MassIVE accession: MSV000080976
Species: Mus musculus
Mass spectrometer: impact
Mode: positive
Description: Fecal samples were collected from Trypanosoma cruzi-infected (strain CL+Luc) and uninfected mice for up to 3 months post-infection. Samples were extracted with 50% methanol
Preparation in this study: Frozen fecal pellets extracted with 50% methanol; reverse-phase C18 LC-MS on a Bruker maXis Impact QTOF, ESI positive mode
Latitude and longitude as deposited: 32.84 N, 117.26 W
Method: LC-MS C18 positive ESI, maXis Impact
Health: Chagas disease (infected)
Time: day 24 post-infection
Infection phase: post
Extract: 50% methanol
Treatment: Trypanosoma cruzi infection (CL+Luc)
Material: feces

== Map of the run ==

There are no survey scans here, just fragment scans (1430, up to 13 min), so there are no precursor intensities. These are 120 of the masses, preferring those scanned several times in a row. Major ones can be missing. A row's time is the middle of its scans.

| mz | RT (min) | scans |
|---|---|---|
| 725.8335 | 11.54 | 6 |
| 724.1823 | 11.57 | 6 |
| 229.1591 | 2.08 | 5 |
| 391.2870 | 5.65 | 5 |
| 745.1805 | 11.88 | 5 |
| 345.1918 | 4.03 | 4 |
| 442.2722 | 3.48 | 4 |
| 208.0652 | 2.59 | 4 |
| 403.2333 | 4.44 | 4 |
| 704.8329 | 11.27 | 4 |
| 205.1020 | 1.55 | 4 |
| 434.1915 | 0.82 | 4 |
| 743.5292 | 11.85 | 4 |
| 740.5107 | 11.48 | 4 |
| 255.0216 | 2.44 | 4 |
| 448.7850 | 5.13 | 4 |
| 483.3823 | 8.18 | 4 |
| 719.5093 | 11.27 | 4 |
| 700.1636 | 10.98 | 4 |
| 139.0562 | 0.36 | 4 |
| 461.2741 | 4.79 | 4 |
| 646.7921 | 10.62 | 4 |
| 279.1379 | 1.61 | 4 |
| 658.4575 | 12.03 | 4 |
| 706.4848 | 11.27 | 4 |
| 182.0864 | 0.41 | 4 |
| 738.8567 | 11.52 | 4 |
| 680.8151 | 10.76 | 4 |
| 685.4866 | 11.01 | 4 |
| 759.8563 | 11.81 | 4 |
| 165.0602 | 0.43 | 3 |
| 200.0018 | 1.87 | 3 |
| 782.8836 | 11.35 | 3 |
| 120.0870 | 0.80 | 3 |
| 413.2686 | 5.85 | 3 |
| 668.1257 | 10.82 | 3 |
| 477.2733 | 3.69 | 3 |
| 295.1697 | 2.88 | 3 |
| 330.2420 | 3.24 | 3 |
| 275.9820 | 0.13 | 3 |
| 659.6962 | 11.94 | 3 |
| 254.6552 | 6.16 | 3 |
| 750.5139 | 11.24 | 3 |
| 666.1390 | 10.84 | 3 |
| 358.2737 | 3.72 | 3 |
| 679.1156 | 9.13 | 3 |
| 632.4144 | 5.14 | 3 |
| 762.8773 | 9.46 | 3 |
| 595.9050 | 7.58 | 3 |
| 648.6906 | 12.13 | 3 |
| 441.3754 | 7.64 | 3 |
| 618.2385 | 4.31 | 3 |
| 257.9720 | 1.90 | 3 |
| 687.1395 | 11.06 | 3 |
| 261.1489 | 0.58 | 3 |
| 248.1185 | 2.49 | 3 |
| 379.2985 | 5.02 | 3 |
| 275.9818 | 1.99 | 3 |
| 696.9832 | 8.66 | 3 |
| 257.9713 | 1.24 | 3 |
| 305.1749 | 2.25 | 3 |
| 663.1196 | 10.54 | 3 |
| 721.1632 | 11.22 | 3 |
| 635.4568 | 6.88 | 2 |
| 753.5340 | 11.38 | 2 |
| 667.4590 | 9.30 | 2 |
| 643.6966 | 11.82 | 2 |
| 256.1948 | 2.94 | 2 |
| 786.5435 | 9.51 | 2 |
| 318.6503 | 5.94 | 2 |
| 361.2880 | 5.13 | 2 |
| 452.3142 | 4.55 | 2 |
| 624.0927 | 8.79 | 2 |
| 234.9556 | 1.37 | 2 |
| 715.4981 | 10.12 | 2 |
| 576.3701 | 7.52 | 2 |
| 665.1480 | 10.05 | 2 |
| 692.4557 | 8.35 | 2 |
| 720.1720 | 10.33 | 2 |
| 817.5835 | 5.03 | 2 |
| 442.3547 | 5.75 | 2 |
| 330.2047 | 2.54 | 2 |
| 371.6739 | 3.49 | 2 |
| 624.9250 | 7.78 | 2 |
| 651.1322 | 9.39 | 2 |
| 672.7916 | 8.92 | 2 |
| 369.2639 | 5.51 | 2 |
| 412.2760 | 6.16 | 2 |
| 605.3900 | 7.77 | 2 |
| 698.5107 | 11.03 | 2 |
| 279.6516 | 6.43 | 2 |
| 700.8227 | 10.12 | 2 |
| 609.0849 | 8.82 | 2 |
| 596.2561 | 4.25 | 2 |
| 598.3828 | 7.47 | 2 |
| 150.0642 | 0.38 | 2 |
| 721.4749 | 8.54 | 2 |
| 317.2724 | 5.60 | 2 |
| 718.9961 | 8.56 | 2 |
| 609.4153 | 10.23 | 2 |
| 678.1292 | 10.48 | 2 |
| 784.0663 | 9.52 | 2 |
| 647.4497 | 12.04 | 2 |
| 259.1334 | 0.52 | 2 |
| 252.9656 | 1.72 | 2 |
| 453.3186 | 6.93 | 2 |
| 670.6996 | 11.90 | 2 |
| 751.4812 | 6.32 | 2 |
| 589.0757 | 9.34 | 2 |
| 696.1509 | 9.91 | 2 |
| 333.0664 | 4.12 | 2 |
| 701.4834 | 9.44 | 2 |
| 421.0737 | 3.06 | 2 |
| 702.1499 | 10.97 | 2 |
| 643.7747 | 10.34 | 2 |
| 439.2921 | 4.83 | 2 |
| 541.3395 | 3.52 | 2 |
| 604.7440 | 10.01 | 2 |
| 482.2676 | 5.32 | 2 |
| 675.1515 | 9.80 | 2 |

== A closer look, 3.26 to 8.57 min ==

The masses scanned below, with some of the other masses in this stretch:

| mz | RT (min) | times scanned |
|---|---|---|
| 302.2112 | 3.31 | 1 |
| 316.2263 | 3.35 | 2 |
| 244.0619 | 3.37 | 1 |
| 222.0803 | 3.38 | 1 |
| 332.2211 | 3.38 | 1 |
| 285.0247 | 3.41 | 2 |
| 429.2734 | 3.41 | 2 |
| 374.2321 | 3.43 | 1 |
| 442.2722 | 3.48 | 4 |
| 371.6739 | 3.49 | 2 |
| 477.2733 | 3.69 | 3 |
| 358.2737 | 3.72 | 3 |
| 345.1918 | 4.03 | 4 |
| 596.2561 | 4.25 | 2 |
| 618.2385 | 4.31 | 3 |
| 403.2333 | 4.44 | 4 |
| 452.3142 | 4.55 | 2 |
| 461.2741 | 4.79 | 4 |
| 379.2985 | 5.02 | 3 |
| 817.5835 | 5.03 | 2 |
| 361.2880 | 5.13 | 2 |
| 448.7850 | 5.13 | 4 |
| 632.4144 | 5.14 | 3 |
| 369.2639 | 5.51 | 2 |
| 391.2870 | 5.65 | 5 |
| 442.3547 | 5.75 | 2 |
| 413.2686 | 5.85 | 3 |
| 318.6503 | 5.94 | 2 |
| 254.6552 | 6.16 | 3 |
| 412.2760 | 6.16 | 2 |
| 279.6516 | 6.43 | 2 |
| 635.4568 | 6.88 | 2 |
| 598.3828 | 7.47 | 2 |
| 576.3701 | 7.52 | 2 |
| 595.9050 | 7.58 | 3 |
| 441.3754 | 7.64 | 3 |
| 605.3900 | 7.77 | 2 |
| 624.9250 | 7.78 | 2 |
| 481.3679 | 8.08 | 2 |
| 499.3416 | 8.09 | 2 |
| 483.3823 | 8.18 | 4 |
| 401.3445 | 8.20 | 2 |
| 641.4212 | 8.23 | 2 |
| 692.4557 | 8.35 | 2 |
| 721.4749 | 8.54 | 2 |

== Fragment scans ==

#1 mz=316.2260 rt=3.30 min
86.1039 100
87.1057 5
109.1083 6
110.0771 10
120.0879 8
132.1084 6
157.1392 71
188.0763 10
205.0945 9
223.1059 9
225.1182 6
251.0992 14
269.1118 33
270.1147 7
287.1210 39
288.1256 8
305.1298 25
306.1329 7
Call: Ion formula probably C15H30N3O4+. This scan alone may not settle the call. Some main peaks are unassigned, so the spectrum may be mixed.

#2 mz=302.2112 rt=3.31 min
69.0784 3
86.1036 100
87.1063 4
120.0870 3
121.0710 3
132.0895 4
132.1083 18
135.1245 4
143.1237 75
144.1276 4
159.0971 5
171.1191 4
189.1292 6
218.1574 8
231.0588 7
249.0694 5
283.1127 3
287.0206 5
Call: Ion formula probably C14H28N3O4+. Some main peaks are unassigned, so the spectrum may be mixed.

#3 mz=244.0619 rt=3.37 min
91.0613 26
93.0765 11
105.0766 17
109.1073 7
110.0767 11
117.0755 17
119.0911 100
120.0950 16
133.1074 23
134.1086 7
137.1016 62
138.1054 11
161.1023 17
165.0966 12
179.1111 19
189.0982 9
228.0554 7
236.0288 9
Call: Ion formula probably C8H15NNaO4S+. This ion alone may not settle the call. Some main peaks are unassigned, so the spectrum may be mixed.

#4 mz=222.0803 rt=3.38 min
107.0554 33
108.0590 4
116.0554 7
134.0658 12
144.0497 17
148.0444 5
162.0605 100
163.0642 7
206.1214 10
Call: C8H16NO4S+; most likely C8H15NO4S as [M+H]+. No structure assigned. Confidence 0.80.
Peaks: 162.0605 C6H12NO2S+ (loss of C2H4O2) | 148.0444 C5H10NO2S+ (loss of C3H6O2) | 144.0497 C6H10NOS+ (loss of C2H6O3)

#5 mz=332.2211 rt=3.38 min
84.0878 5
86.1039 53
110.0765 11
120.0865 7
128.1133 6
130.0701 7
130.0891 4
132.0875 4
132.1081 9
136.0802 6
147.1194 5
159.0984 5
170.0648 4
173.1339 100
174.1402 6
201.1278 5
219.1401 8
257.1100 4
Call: Ion formula probably C15H30N3O5+. Confidence 0.68.
Possible structures for C15H29N3O5 [M+H]+ (probability): Ser-Leu-Leu, CC(C)CC(NC(=O)C(CC(C)C)NC(=O)C(N)CO)C(=O)O (0.15) | Ser-Ile-Ile, CCC(C)C(NC(=O)C(NC(=O)C(N)CO)C(C)CC)C(=O)O (0.04) | Thr-Val-Leu, CC(C)CC(NC(=O)C(NC(=O)C(N)C(C)O)C(C)C)C(=O)O (0.04) | Ser-Ile-Leu, CCC(C)C(NC(=O)C(N)CO)C(=O)NC(CC(C)C)C(=O)O (0.04) | Ser-Leu-Ile, CCC(C)C(NC(=O)C(CC(C)C)NC(=O)C(N)CO)C(=O)O (0.03) | something else (0.70)
Peaks: 219.1401 C14H19O2+ | 201.1278 C14H17O+ | 173.1339 C13H17+

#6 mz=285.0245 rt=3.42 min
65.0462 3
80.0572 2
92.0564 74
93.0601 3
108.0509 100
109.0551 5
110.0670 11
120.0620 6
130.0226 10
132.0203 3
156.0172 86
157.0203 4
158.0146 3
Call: Ion formula probably C10H10ClN4O2S+. This scan alone may not settle the call. Some main peaks are unassigned, so the spectrum may be mixed.

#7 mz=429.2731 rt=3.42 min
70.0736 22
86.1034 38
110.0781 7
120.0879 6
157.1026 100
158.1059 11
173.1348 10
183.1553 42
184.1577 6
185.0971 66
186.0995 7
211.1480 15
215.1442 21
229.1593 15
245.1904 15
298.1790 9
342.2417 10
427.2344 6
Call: C20H37N4O6+; most likely C20H36N4O6 as [M+H]+. No structure assigned. Confidence 0.90.
Peaks: 342.2417 C17H32N3O4+ (loss of C3H5NO2) | 298.1790 C14H24N3O4+ | 245.1904 C17H25O+ | 229.1593 C16H21O+ | 215.1442 C15H19O+ | 211.1480 C16H19+ | 185.0971 C13H13O+ | 173.1348 C13H17+ | 157.1026 C12H13+

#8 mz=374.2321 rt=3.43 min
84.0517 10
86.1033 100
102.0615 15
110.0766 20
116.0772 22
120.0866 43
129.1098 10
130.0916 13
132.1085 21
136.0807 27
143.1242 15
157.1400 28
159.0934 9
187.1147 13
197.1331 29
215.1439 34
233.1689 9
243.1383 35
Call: Ion formula probably C17H32N3O6+. Some main peaks are unassigned, so the spectrum may be mixed.

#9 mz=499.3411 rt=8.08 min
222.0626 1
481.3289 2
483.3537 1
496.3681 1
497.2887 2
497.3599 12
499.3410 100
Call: Ion formula probably C29H48NaO5+.

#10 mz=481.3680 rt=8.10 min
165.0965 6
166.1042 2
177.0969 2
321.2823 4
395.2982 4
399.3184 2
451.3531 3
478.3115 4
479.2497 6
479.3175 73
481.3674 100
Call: Ion formula probably C30H50NaO3+. This ion alone may not settle the call.

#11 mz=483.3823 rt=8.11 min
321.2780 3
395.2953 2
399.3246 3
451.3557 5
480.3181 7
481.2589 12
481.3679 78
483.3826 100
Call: Ion formula probably C30H52NaO3+. This scan alone may not settle the call.

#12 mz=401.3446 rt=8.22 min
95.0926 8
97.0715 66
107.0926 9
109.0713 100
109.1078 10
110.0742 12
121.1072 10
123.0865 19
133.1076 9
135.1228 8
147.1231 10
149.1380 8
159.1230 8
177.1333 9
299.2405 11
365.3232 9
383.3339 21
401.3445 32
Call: C27H45O2+; most likely C27H44O2 as [M+H]+. No structure assigned. Some main peaks are unassigned, so the spectrum may be mixed.

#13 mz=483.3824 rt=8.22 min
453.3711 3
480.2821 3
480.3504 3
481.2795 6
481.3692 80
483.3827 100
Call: Ion formula probably C30H52NaO3+.

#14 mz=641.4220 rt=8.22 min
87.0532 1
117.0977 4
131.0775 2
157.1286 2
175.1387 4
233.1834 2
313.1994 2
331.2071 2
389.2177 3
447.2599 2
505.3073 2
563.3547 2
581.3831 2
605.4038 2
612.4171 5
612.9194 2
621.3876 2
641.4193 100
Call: Precursor loses 2 H2O to 605.4038.

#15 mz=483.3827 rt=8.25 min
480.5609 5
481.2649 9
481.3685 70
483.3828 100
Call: Ion formula probably C30H52NaO3+.

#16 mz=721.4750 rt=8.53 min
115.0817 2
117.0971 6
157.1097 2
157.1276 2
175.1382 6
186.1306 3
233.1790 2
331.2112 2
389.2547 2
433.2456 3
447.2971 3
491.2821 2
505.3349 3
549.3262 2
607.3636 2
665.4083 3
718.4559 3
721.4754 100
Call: Precursor loses C4H8 to 665.4083.

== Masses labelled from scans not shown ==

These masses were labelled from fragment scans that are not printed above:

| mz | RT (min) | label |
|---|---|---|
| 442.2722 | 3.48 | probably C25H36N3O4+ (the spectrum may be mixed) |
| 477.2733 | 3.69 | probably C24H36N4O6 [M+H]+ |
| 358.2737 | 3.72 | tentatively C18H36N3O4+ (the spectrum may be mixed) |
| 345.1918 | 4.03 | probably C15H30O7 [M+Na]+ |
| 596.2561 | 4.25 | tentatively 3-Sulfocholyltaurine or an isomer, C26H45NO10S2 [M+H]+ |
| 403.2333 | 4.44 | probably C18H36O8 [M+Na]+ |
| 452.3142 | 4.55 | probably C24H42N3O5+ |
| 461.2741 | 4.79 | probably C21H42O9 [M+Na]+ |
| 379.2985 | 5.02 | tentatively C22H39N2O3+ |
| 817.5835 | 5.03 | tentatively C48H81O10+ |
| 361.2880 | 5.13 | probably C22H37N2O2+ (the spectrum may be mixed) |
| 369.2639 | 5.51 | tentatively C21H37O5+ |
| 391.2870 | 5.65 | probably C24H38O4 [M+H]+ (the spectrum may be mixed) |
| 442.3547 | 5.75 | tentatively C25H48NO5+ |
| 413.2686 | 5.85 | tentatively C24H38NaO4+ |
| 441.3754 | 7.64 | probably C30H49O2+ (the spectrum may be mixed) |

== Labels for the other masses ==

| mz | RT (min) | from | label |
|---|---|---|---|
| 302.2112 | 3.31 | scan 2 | tentatively C14H28N3O4+ (the spectrum may be mixed) |
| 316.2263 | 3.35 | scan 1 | tentatively C15H30N3O4+ (the spectrum may be mixed) |
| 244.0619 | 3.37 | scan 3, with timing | probably [M+Na]+ of the molecule that gives 222.0803 (C8H15NO4S) |
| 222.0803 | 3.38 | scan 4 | probably C8H15NO4S [M+H]+ |
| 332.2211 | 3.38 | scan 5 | tentatively C15H30N3O5+ |
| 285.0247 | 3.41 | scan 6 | tentatively C10H10ClN4O2S+ (the spectrum may be mixed) |
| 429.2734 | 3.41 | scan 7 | probably C20H36N4O6 [M+H]+ |
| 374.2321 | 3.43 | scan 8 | tentatively C17H32N3O6+ (the spectrum may be mixed) |
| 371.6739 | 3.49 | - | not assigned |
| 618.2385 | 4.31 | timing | probably [M+Na]+ of the molecule that gives 596.2561 (tentatively 3-Sulfocholyltaurine or an isomer) |
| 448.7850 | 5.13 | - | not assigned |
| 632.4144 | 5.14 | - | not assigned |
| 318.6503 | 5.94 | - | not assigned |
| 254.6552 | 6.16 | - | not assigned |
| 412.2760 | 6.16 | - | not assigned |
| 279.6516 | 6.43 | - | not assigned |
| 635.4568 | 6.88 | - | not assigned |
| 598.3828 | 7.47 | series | probably an ethoxylated polymer, in a series 44.026 Da apart in neutral mass |
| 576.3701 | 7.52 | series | probably an ethoxylated polymer, in a series 44.026 Da apart in neutral mass |
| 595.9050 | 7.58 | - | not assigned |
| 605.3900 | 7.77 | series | probably an ethoxylated polymer, in a series 44.026 Da apart in neutral mass |
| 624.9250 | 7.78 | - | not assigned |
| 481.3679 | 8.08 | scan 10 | tentatively C30H50NaO3+ |
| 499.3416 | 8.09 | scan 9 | tentatively C29H48NaO5+ |
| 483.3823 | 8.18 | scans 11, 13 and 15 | tentatively C30H52NaO3+ |
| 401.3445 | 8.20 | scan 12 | probably C27H44O2 [M+H]+ (the spectrum may be mixed) |
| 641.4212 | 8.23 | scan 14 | not assigned |
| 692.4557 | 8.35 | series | probably an ethoxylated polymer, in a series 44.026 Da apart in neutral mass |
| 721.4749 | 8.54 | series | probably an ethoxylated polymer, in a series 44.026 Da apart in neutral mass |

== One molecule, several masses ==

- At 3.38 min, 2 masses probably come from one molecule, C8H15NO4S: 222.0803 [M+H]+ and 244.0619 [M+Na]+.
- At 4.25 min, 2 masses probably come from one molecule, tentatively 3-Sulfocholyltaurine or an isomer (C26H45NO10S2): 596.2561 [M+H]+ and 618.2385 [M+Na]+.